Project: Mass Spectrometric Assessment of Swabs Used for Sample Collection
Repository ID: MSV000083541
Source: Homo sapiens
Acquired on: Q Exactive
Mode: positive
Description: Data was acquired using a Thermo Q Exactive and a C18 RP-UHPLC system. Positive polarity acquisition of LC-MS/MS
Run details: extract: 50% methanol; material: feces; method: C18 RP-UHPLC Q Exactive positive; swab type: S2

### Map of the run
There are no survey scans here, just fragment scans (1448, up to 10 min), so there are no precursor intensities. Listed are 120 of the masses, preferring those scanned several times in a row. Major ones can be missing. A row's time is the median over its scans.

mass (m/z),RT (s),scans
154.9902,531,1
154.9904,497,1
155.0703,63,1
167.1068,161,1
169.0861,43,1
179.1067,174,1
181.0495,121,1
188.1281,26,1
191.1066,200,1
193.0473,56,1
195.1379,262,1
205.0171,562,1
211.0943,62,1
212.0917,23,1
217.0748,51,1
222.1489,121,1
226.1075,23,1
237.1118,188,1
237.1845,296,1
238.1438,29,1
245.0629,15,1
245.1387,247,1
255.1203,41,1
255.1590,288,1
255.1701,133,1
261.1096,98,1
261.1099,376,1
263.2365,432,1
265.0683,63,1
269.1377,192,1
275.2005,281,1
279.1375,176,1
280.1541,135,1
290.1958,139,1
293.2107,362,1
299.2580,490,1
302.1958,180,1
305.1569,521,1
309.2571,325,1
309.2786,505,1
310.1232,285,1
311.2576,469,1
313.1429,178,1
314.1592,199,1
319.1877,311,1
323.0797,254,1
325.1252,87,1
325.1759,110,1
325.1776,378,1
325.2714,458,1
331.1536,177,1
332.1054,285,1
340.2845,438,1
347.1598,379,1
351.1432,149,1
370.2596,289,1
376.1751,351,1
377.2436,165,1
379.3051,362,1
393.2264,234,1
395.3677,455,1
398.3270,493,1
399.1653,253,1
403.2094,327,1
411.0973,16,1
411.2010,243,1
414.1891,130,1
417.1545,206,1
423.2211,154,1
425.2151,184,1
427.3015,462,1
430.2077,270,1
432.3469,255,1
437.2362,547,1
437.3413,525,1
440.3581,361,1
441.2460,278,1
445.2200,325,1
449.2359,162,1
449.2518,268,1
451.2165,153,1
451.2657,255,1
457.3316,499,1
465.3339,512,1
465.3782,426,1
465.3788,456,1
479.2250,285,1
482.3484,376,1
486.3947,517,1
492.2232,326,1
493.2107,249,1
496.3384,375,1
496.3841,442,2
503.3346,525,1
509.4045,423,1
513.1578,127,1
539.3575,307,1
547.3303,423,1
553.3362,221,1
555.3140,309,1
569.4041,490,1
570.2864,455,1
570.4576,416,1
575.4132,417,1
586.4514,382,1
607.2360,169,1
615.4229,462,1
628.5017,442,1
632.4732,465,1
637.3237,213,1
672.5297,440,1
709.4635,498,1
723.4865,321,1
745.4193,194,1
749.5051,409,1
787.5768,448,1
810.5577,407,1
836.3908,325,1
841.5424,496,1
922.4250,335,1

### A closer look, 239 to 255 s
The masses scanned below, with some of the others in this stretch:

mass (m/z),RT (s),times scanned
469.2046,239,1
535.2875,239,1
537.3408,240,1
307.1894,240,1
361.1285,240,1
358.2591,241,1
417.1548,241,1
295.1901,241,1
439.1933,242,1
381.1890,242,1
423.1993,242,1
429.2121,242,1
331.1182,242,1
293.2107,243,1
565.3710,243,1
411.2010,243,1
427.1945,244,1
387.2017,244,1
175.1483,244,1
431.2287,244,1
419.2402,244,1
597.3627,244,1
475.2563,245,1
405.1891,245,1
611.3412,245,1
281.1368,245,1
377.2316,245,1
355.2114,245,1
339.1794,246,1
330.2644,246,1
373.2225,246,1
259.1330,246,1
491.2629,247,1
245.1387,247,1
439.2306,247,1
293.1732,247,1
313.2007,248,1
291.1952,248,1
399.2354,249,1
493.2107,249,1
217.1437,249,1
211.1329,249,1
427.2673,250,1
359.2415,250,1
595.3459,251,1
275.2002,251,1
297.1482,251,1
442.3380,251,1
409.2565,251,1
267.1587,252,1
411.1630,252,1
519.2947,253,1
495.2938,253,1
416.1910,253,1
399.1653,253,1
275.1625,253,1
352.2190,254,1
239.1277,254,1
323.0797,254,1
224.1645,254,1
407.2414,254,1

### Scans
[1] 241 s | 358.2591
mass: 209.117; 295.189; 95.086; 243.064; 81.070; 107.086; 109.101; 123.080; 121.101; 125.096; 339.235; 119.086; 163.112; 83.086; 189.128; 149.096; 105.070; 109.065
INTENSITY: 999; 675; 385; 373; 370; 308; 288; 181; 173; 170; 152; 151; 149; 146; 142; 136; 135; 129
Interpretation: Tentative composition C19H36NO5+.
Assigned peaks:
- m/z 189.128 C13H17O+
- m/z 163.112 C11H15O+
- m/z 149.096 C10H13O+
- m/z 125.096 C8H13O+
- m/z 123.080 C8H11O+
- m/z 121.101 C9H13+
- m/z 119.086 C9H11+
- m/z 109.101 C8H13+
- m/z 109.065 C7H9O+
- m/z 107.086 C8H11+
- m/z 105.070 C8H9+
- m/z 95.086 C7H11+
- m/z 83.086 C6H11+
- m/z 81.070 C6H9+

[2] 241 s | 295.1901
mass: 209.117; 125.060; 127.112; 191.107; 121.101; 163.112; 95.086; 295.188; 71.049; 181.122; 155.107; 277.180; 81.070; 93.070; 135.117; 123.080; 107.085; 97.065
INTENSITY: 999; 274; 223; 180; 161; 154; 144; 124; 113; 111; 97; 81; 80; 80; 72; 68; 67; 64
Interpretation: Ion formula C17H27O4+; adduct and structure open.
Assigned peaks:
- m/z 295.188 C17H27O4+ (precursor)
- m/z 277.180 C17H25O3+ loss of H2O
- m/z 209.117 C12H17O3+ loss of C5H10O
- m/z 191.107 C12H15O2+
- m/z 181.122 C11H17O2+
- m/z 163.112 C11H15O+
- m/z 155.107 C9H15O2+
- m/z 135.117 C10H15+
- m/z 127.112 C8H15O+
- m/z 125.060 C7H9O2+
- m/z 123.080 C8H11O+
- m/z 121.101 C9H13+
- m/z 107.085 C8H11+
- m/z 97.065 C6H9O+
- m/z 95.086 C7H11+
- m/z 93.070 C7H9+
- m/z 81.070 C6H9+
- m/z 71.049 C4H7O+

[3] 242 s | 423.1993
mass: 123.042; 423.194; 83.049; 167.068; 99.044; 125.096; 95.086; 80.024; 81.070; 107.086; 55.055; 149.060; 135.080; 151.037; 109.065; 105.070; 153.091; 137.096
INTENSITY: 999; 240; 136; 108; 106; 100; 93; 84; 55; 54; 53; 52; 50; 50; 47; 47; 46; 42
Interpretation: Ion formula C20H32NaO8+; adduct and structure open. Another ion of the same compound would help confirm this.
Assigned peaks:
- m/z 167.068 C7H12NaO3+
- m/z 153.091 C9H13O2+
- m/z 151.037 C6H8NaO3+
- m/z 149.060 C9H9O2+
- m/z 137.096 C9H13O+
- m/z 135.080 C9H11O+
- m/z 125.096 C8H13O+
- m/z 123.042 C5H8NaO2+
- m/z 109.065 C7H9O+
- m/z 107.086 C8H11+
- m/z 105.070 C8H9+
- m/z 99.044 C5H7O2+
- m/z 95.086 C7H11+
- m/z 83.049 C5H7O+
- m/z 81.070 C6H9+
- m/z 55.055 C4H7+

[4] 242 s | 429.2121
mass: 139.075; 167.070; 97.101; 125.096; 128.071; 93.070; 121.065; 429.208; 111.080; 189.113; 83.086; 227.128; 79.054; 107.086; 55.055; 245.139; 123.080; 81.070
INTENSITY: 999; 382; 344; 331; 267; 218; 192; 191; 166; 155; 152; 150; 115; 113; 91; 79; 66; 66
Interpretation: Ion formula C21H33O9+; adduct and structure open.
Assigned peaks:
- m/z 429.208 C21H33O9+ (precursor)
- m/z 245.139 C12H21O5+
- m/z 227.128 C12H19O4+
- m/z 189.113 C9H17O4+
- m/z 167.070 C9H11O3+
- m/z 139.075 C8H11O2+
- m/z 125.096 C8H13O+
- m/z 123.080 C8H11O+
- m/z 121.065 C8H9O+
- m/z 111.080 C7H11O+
- m/z 107.086 C8H11+
- m/z 97.101 C7H13+
- m/z 93.070 C7H9+
- m/z 83.086 C6H11+
- m/z 81.070 C6H9+
- m/z 79.054 C6H7+
- m/z 55.055 C4H7+

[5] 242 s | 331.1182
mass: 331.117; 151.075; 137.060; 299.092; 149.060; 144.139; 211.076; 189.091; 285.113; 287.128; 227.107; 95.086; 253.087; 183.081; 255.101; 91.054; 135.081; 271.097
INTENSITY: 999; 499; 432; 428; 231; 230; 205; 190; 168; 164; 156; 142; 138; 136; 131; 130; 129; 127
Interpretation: Ion formula C18H19O6+; adduct and structure open.
Assigned peaks:
- m/z 331.117 C18H19O6+ (precursor)
- m/z 299.092 C17H15O5+ loss of CH4O
- m/z 287.128 C17H19O4+ loss of CO2
- m/z 285.113 C17H17O4+ loss of CH2O2
- m/z 271.097 C16H15O4+ loss of C2H4O2
- m/z 253.087 C16H13O3+ loss of C2H6O3
- m/z 227.107 C15H15O2+
- m/z 211.076 C14H11O2+
- m/z 189.091 C12H13O2+
- m/z 183.081 C13H11O+
- m/z 151.075 C9H11O2+
- m/z 149.060 C9H9O2+
- m/z 137.060 C8H9O2+
- m/z 135.081 C9H11O+
- m/z 95.086 C7H11+
- m/z 91.054 C7H7+

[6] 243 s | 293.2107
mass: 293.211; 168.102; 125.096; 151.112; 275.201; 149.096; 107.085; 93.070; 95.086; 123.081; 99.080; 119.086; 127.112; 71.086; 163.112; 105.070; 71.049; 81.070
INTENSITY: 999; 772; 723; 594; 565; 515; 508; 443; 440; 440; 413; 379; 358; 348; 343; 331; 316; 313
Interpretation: Ion formula C18H29O3+; adduct and structure open.
Assigned peaks:
- m/z 293.211 C18H29O3+ (precursor)
- m/z 275.201 C18H27O2+ loss of H2O
- m/z 163.112 C11H15O+
- m/z 151.112 C10H15O+
- m/z 149.096 C10H13O+
- m/z 127.112 C8H15O+
- m/z 125.096 C8H13O+
- m/z 123.081 C8H11O+
- m/z 119.086 C9H11+
- m/z 107.085 C8H11+
- m/z 105.070 C8H9+
- m/z 99.080 C6H11O+
- m/z 95.086 C7H11+
- m/z 93.070 C7H9+
- m/z 81.070 C6H9+
- m/z 71.086 C5H11+
- m/z 71.049 C4H7O+

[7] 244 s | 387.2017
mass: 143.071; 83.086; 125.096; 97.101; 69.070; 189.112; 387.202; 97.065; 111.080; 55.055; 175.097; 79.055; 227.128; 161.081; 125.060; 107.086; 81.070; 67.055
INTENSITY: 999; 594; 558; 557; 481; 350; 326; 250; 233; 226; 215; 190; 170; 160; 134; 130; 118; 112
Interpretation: Likely formula C19H30O8 ([M+H]+, ion C19H31O8+).
Assigned peaks:
- m/z 387.202 C19H31O8+ (precursor)
- m/z 227.128 C12H19O4+
- m/z 189.112 C9H17O4+
- m/z 175.097 C8H15O4+
- m/z 161.081 C7H13O4+
- m/z 143.071 C7H11O3+
- m/z 125.096 C8H13O+
- m/z 125.060 C7H9O2+
- m/z 111.080 C7H11O+
- m/z 107.086 C8H11+
- m/z 97.101 C7H13+
- m/z 97.065 C6H9O+
- m/z 83.086 C6H11+
- m/z 81.070 C6H9+
- m/z 79.055 C6H7+
- m/z 69.070 C5H9+
- m/z 67.055 C5H7+
- m/z 55.055 C4H7+

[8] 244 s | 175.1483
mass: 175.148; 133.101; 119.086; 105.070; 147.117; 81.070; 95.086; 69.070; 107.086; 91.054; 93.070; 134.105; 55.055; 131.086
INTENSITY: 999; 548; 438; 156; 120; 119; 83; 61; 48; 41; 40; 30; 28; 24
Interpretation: Ion formula C13H19+; adduct and structure open. May be an in-source fragment.
Assigned peaks:
- m/z 175.148 C13H19+ (precursor)
- m/z 147.117 C11H15+ loss of C2H4
- m/z 133.101 C10H13+ loss of C3H6
- m/z 131.086 C10H11+ loss of C3H8
- m/z 119.086 C9H11+ loss of C4H8
- m/z 107.086 C8H11+ loss of C5H8
- m/z 105.070 C8H9+ loss of C5H10
- m/z 95.086 C7H11+ loss of C6H8
- m/z 93.070 C7H9+ loss of C6H10
- m/z 91.054 C7H7+ loss of C6H12
- m/z 81.070 C6H9+ loss of C7H10
- m/z 69.070 C5H9+
- m/z 55.055 C4H7+

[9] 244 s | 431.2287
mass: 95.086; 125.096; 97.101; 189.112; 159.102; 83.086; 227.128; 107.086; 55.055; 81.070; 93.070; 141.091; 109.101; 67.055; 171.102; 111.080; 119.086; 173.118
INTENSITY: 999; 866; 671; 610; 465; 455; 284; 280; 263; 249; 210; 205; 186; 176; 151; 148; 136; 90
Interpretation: Ion formula C21H35O9+; adduct and structure open.
Assigned peaks:
- m/z 227.128 C12H19O4+
- m/z 189.112 C9H17O4+
- m/z 173.118 C9H17O3+
- m/z 171.102 C9H15O3+
- m/z 159.102 C8H15O3+
- m/z 141.091 C8H13O2+
- m/z 125.096 C8H13O+
- m/z 119.086 C9H11+
- m/z 111.080 C7H11O+
- m/z 109.101 C8H13+
- m/z 107.086 C8H11+
- m/z 97.101 C7H13+
- m/z 95.086 C7H11+
- m/z 93.070 C7H9+
- m/z 83.086 C6H11+
- m/z 81.070 C6H9+
- m/z 67.055 C5H7+
- m/z 55.055 C4H7+

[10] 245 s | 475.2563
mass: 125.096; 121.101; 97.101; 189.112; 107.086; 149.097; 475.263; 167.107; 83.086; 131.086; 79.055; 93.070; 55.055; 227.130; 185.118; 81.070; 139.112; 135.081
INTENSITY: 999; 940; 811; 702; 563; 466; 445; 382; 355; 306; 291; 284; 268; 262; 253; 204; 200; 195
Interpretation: By mass alone: 149.097 C10H13O+, 139.112 C9H15O+, 135.081 C9H11O+, 131.086 C10H11+, 125.096 C8H13O+, 121.101 C9H13+, 107.086 C8H11+, 97.101 C7H13+, 93.070 C7H9+, 83.086 C6H11+, 81.070 C6H9+, 79.055 C6H7+, 55.055 C4H7+.

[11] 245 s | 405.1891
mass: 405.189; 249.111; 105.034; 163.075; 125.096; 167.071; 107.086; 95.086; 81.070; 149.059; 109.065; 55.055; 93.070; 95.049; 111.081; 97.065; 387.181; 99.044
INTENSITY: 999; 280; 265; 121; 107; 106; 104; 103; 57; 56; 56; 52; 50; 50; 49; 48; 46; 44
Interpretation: By mass alone: 125.096 C8H13O+, 111.081 C7H11O+, 109.065 C7H9O+, 107.086 C8H11+, 99.044 C5H7O2+, 97.065 C6H9O+, 95.086 C7H11+, 95.049 C6H7O+, 93.070 C7H9+, 81.070 C6H9+, 55.055 C4H7+.

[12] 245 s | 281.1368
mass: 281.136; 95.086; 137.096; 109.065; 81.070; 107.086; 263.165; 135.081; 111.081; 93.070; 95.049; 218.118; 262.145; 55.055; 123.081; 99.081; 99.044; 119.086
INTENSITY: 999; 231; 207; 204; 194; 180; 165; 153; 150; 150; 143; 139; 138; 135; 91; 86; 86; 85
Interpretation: By mass alone: 137.096 C9H13O+, 135.081 C9H11O+, 123.081 C8H11O+, 119.086 C9H11+, 111.081 C7H11O+, 109.065 C7H9O+, 107.086 C8H11+, 99.081 C6H11O+, 99.044 C5H7O2+, 95.086 C7H11+, 95.049 C6H7O+, 93.070 C7H9+, 81.070 C6H9+, 55.055 C4H7+. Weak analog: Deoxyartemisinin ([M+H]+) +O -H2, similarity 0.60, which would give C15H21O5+.

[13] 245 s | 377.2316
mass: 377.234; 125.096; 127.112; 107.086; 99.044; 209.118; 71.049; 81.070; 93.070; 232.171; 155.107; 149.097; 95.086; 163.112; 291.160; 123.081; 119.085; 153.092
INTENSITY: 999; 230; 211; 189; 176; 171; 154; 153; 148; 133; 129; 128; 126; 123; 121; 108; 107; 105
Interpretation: Tentative composition C22H33O5+.
Assigned peaks:
- m/z 377.234 C22H33O5+ (precursor)
- m/z 291.160 C17H23O4+ loss of C5H10O
- m/z 209.118 C12H17O3+
- m/z 163.112 C11H15O+
- m/z 155.107 C9H15O2+
- m/z 153.092 C9H13O2+
- m/z 149.097 C10H13O+
- m/z 127.112 C8H15O+
- m/z 125.096 C8H13O+
- m/z 123.081 C8H11O+
- m/z 119.085 C9H11+
- m/z 107.086 C8H11+
- m/z 99.044 C5H7O2+
- m/z 95.086 C7H11+
- m/z 93.070 C7H9+
- m/z 81.070 C6H9+
- m/z 71.049 C4H7O+

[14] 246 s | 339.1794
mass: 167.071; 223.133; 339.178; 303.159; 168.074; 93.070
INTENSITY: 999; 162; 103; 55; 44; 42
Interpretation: Ion formula C18H27O6+; adduct and structure open.
Assigned peaks:
- m/z 339.178 C18H27O6+ (precursor)
- m/z 303.159 C18H23O4+ loss of 2 H2O
- m/z 223.133 C13H19O3+
- m/z 167.071 C9H11O3+
- m/z 93.070 C7H9+

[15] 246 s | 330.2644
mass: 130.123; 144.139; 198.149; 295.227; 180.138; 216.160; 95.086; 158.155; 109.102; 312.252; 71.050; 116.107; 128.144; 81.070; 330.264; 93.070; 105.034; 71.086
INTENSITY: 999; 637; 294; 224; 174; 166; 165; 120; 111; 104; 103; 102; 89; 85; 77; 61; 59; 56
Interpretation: Ion formula C18H36NO4+; adduct and structure open.
Assigned peaks:
- m/z 330.264 C18H36NO4+ (precursor)
- m/z 295.227 C18H31O3+ loss of H2O + NH3
- m/z 216.160 C11H22NO3+
- m/z 198.149 C11H20NO2+
- m/z 180.138 C11H18NO+
- m/z 158.155 C9H20NO+
- m/z 144.139 C8H18NO+
- m/z 130.123 C7H16NO+
- m/z 128.144 C8H18N+
- m/z 116.107 C6H14NO+
- m/z 109.102 C8H13+
- m/z 105.034 C7H5O+
- m/z 95.086 C7H11+
- m/z 93.070 C7H9+
- m/z 81.070 C6H9+
- m/z 71.086 C5H11+
- m/z 71.050 C4H7O+

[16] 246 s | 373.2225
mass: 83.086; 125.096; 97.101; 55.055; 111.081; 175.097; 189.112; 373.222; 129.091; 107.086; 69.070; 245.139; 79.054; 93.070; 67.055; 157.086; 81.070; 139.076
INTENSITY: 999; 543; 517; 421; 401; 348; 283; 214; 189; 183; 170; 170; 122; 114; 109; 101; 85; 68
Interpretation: Tentative composition C19H33O7+.
Assigned peaks:
- m/z 373.222 C19H33O7+ (precursor)
- m/z 245.139 C12H21O5+
- m/z 189.112 C9H17O4+
- m/z 175.097 C8H15O4+
- m/z 157.086 C8H13O3+
- m/z 139.076 C8H11O2+
- m/z 129.091 C7H13O2+
- m/z 125.096 C8H13O+
- m/z 111.081 C7H11O+
- m/z 107.086 C8H11+
- m/z 97.101 C7H13+
- m/z 93.070 C7H9+
- m/z 83.086 C6H11+
- m/z 81.070 C6H9+
- m/z 79.054 C6H7+
- m/z 69.070 C5H9+
- m/z 67.055 C5H7+
- m/z 55.055 C4H7+

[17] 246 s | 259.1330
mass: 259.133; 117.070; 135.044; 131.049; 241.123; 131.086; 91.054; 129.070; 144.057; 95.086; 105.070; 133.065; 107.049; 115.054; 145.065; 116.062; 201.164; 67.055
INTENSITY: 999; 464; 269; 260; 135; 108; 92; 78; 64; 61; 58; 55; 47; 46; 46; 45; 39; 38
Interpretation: Ion formula C16H19O3+; adduct and structure open.
Assigned peaks:
- m/z 259.133 C16H19O3+ (precursor)
- m/z 241.123 C16H17O2+ loss of H2O
- m/z 145.065 C10H9O+
- m/z 144.057 C10H8O+•
- m/z 135.044 C8H7O2+
- m/z 133.065 C9H9O+
- m/z 131.086 C10H11+
- m/z 131.049 C9H7O+
- m/z 129.070 C10H9+
- m/z 117.070 C9H9+
- m/z 115.054 C9H7+
- m/z 107.049 C7H7O+
- m/z 105.070 C8H9+
- m/z 95.086 C7H11+
- m/z 91.054 C7H7+
- m/z 67.055 C5H7+

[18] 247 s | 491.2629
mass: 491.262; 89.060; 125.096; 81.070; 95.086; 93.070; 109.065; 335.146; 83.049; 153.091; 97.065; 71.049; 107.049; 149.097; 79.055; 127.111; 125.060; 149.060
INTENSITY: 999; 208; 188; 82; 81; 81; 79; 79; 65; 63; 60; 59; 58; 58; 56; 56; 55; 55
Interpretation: By mass alone: 149.097 C10H13O+, 125.096 C8H13O+, 125.060 C7H9O2+, 109.065 C7H9O+, 107.049 C7H7O+, 97.065 C6H9O+, 95.086 C7H11+, 93.070 C7H9+, 89.060 C4H9O2+, 83.049 C5H7O+, 81.070 C6H9+, 71.049 C4H7O+. Possible markers: 89.060 (polyethylene glycol unit).

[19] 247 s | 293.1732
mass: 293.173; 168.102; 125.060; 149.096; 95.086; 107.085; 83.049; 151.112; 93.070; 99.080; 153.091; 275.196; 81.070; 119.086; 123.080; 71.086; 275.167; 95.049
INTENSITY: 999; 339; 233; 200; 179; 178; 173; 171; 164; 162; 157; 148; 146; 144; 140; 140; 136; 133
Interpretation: By mass alone: 151.112 C10H15O+, 149.096 C10H13O+, 125.060 C7H9O2+, 123.080 C8H11O+, 119.086 C9H11+, 107.085 C8H11+, 99.080 C6H11O+, 95.086 C7H11+, 95.049 C6H7O+, 93.070 C7H9+, 83.049 C5H7O+, 81.070 C6H9+, 71.086 C5H11+.

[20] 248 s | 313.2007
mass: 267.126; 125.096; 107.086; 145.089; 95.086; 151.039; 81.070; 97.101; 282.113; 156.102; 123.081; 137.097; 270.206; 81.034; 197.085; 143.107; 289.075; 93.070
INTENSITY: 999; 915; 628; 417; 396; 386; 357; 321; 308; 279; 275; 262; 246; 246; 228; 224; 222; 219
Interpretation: Tentative composition C17H29O5+.
Assigned peaks:
- m/z 151.039 C8H7O3+
- m/z 143.107 C8H15O2+
- m/z 137.097 C9H13O+
- m/z 125.096 C8H13O+
- m/z 123.081 C8H11O+
- m/z 107.086 C8H11+
- m/z 97.101 C7H13+
- m/z 95.086 C7H11+
- m/z 93.070 C7H9+
- m/z 81.070 C6H9+
- m/z 81.034 C5H5O+

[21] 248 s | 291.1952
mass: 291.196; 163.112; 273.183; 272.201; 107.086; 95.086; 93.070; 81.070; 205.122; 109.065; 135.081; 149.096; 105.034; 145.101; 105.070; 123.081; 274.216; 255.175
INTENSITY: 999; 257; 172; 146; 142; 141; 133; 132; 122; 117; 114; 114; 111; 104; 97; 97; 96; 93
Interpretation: Ion formula C18H27O3+; adduct and structure open.
Assigned peaks:
- m/z 291.196 C18H27O3+ (precursor)
- m/z 255.175 C18H23O+ loss of 2 H2O
- m/z 205.122 C13H17O2+ loss of C5H10O
- m/z 163.112 C11H15O+
- m/z 149.096 C10H13O+
- m/z 145.101 C11H13+
- m/z 135.081 C9H11O+
- m/z 123.081 C8H11O+
- m/z 109.065 C7H9O+
- m/z 107.086 C8H11+
- m/z 105.070 C8H9+
- m/z 105.034 C7H5O+
- m/z 95.086 C7H11+
- m/z 93.070 C7H9+
- m/z 81.070 C6H9+

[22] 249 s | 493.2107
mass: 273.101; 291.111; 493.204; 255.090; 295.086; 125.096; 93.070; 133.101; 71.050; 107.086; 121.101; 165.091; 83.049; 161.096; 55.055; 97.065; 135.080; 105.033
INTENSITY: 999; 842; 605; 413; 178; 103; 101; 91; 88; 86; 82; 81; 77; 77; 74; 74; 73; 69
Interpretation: By mass alone: 135.080 C9H11O+, 133.101 C10H13+, 125.096 C8H13O+, 121.101 C9H13+, 107.086 C8H11+, 97.065 C6H9O+, 93.070 C7H9+, 83.049 C5H7O+, 71.050 C4H7O+, 55.055 C4H7+.

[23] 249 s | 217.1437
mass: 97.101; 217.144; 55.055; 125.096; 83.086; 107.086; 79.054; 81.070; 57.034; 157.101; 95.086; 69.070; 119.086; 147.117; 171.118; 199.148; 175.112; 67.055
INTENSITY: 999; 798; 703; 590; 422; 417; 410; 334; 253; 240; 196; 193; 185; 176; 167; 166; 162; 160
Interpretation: Tentatively the lipid MG 8:0;O (C11H22O5, [M+H-H2O]+).
Assigned peaks:
- m/z 217.144 C11H21O4+ (precursor)
- m/z 125.096 C8H13O+ loss of C3H8O3
- m/z 119.086 C9H11+
- m/z 107.086 C8H11+
- m/z 97.101 C7H13+
- m/z 95.086 C7H11+
- m/z 83.086 C6H11+
- m/z 81.070 C6H9+
- m/z 79.054 C6H7+
- m/z 69.070 C5H9+
- m/z 67.055 C5H7+
- m/z 57.034 C3H5O+
- m/z 55.055 C4H7+

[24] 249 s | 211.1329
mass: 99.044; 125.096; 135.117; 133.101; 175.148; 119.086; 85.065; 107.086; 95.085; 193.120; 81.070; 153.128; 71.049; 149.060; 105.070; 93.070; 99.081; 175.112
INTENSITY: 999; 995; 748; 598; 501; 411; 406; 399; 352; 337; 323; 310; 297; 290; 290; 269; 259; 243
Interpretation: Ion formula C12H19O3+; adduct and structure open.
Assigned peaks:
- m/z 175.112 C12H15O+ loss of 2 H2O
- m/z 153.128 C10H17O+ loss of C2H2O2
- m/z 149.060 C9H9O2+
- m/z 135.117 C10H15+ loss of C2H4O3
- m/z 133.101 C10H13+ loss of C2H6O3
- m/z 125.096 C8H13O+ loss of C4H6O2
- m/z 119.086 C9H11+ loss of C3H8O3
- m/z 107.086 C8H11+
- m/z 105.070 C8H9+
- m/z 99.081 C6H11O+
- m/z 99.044 C5H7O2+
- m/z 95.085 C7H11+
- m/z 93.070 C7H9+
- m/z 85.065 C5H9O+
- m/z 81.070 C6H9+
- m/z 71.049 C4H7O+

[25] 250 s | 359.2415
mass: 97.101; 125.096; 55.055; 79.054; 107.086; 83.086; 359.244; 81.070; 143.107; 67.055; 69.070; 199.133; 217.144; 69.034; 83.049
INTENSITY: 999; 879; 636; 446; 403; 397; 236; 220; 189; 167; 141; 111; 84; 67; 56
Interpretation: Ranked ion formulas (unconfirmed): C19H35O6+, score 0.87. The first would be C19H34O6 as [M+H]+. Under C19H35O6+: fragments: 217.144 C11H21O4+, 199.133 C11H19O3+, 143.107 C8H15O2+, 125.096 C8H13O+, 107.086 C8H11+, 97.101 C7H13+, 83.086 C6H11+, 83.049 C5H7O+, 81.070 C6H9+, 79.054 C6H7+, 69.070 C5H9+, 69.034 C4H5O+, 67.055 C5H7+, 55.055 C4H7+.

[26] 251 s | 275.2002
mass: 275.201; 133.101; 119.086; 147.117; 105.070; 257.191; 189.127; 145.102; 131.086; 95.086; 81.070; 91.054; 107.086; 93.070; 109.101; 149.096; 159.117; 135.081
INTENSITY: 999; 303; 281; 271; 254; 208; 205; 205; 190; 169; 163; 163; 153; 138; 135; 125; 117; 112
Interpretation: Ion formula C18H27O2+; adduct and structure open. Likely class: Fatty Acyls.
Assigned peaks:
- m/z 275.201 C18H27O2+ (precursor)
- m/z 257.191 C18H25O+ loss of H2O
- m/z 189.127 C13H17O+ loss of C5H10O
- m/z 159.117 C12H15+
- m/z 149.096 C10H13O+
- m/z 147.117 C11H15+
- m/z 145.102 C11H13+
- m/z 135.081 C9H11O+
- m/z 133.101 C10H13+
- m/z 131.086 C10H11+
- m/z 119.086 C9H11+
- m/z 109.101 C8H13+
- m/z 107.086 C8H11+
- m/z 105.070 C8H9+
- m/z 95.086 C7H11+
- m/z 93.070 C7H9+
- m/z 91.054 C7H7+
- m/z 81.070 C6H9+

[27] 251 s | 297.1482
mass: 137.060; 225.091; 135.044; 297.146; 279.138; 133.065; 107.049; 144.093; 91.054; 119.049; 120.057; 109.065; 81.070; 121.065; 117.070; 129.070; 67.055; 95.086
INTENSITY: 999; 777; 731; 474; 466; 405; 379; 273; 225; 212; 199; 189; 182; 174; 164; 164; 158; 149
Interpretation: Tentative composition C19H21O3+. A better scan would help confirm this.
Assigned peaks:
- m/z 297.146 C19H21O3+ (precursor)
- m/z 279.138 C19H19O2+ loss of H2O
- m/z 225.091 C15H13O2+ loss of C4H8O
- m/z 144.093 C11H12+•
- m/z 137.060 C8H9O2+
- m/z 135.044 C8H7O2+
- m/z 133.065 C9H9O+
- m/z 129.070 C10H9+
- m/z 121.065 C8H9O+
- m/z 120.057 C8H8O+•
- m/z 119.049 C8H7O+
- m/z 117.070 C9H9+
- m/z 109.065 C7H9O+
- m/z 107.049 C7H7O+
- m/z 95.086 C7H11+
- m/z 91.054 C7H7+
- m/z 81.070 C6H9+
- m/z 67.055 C5H7+

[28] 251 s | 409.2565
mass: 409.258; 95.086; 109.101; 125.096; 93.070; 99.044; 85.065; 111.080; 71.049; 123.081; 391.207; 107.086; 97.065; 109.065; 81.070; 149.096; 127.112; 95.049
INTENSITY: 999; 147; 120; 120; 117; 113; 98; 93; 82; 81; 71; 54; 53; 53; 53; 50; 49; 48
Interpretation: By mass alone: 149.096 C10H13O+, 127.112 C8H15O+, 125.096 C8H13O+, 123.081 C8H11O+, 111.080 C7H11O+, 109.101 C8H13+, 109.065 C7H9O+, 107.086 C8H11+, 99.044 C5H7O2+, 97.065 C6H9O+, 95.086 C7H11+, 95.049 C6H7O+, 93.070 C7H9+, 85.065 C5H9O+, 81.070 C6H9+, 71.049 C4H7O+. Ranked ion formulas (unconfirmed): C23H37O6+, score 0.29. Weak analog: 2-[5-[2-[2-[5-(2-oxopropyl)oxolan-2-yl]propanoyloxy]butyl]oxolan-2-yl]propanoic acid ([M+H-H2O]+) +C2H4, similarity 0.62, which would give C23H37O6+.

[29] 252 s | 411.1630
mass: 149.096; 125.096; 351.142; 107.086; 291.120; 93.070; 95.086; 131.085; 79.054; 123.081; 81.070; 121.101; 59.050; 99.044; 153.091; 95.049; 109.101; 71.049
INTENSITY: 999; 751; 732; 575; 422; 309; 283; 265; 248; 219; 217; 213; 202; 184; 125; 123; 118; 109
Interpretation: Neutral losses: C2H4O2 to 351.142. By mass alone: 149.096 C10H13O+, 131.085 C10H11+, 125.096 C8H13O+, 123.081 C8H11O+, 121.101 C9H13+, 109.101 C8H13+, 107.086 C8H11+, 99.044 C5H7O2+, 95.086 C7H11+, 95.049 C6H7O+, 93.070 C7H9+, 81.070 C6H9+, 79.054 C6H7+, 71.049 C4H7O+, 59.050 C3H7O+. Ranked ion formulas (unconfirmed): C24H27O4S+, score 0.23; C18H28NaO9+, score 0.17. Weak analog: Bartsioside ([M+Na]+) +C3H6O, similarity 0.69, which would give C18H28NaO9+.

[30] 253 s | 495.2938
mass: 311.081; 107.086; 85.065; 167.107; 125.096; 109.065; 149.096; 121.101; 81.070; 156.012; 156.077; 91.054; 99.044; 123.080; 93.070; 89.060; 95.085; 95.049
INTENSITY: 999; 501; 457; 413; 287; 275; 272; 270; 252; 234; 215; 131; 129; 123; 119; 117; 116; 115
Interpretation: By mass alone: 149.096 C10H13O+, 125.096 C8H13O+, 123.080 C8H11O+, 121.101 C9H13+, 109.065 C7H9O+, 107.086 C8H11+, 99.044 C5H7O2+, 95.085 C7H11+, 95.049 C6H7O+, 93.070 C7H9+, 91.054 C7H7+, 89.060 C4H9O2+, 85.065 C5H9O+, 81.070 C6H9+.

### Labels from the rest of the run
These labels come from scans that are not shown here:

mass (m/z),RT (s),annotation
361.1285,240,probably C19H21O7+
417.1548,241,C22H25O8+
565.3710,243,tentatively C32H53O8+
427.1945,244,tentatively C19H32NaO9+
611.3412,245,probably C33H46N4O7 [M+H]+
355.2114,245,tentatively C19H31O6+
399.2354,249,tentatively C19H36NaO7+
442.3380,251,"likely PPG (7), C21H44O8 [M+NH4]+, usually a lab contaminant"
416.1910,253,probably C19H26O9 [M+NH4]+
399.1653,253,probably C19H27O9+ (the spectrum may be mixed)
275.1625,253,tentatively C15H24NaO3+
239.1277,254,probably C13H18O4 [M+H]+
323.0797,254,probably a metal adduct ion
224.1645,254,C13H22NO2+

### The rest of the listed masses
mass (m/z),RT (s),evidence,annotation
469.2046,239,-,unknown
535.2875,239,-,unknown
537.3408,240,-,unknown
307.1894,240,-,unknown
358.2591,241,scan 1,tentatively C19H36NO5+
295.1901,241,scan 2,C17H27O4+
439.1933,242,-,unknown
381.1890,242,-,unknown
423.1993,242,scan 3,probably C20H32NaO8+
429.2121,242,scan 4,C21H33O9+
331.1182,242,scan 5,C18H19O6+
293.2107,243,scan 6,C18H29O3+
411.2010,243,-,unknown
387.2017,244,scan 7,probably C19H30O8 [M+H]+
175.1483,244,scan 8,C13H19+
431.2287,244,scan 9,C21H35O9+
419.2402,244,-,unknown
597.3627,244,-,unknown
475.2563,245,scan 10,unknown
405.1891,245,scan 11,unknown
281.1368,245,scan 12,unknown
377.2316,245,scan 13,tentatively C22H33O5+
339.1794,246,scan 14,C18H27O6+
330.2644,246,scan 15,C18H36NO4+
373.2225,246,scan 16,tentatively C19H33O7+
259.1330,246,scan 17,C16H19O3+
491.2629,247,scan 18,unknown
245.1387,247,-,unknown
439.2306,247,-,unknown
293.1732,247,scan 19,unknown
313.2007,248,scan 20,tentatively C17H29O5+
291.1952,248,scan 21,C18H27O3+
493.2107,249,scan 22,unknown
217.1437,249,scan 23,"tentatively MG 8:0;O, C11H22O5 [M+H-H2O]+"
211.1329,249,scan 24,C12H19O3+
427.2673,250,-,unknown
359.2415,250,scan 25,unknown
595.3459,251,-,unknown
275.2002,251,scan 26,C18H27O2+
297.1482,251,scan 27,tentatively C19H21O3+
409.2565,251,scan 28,unknown
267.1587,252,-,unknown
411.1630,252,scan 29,unknown
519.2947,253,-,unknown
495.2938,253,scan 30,unknown
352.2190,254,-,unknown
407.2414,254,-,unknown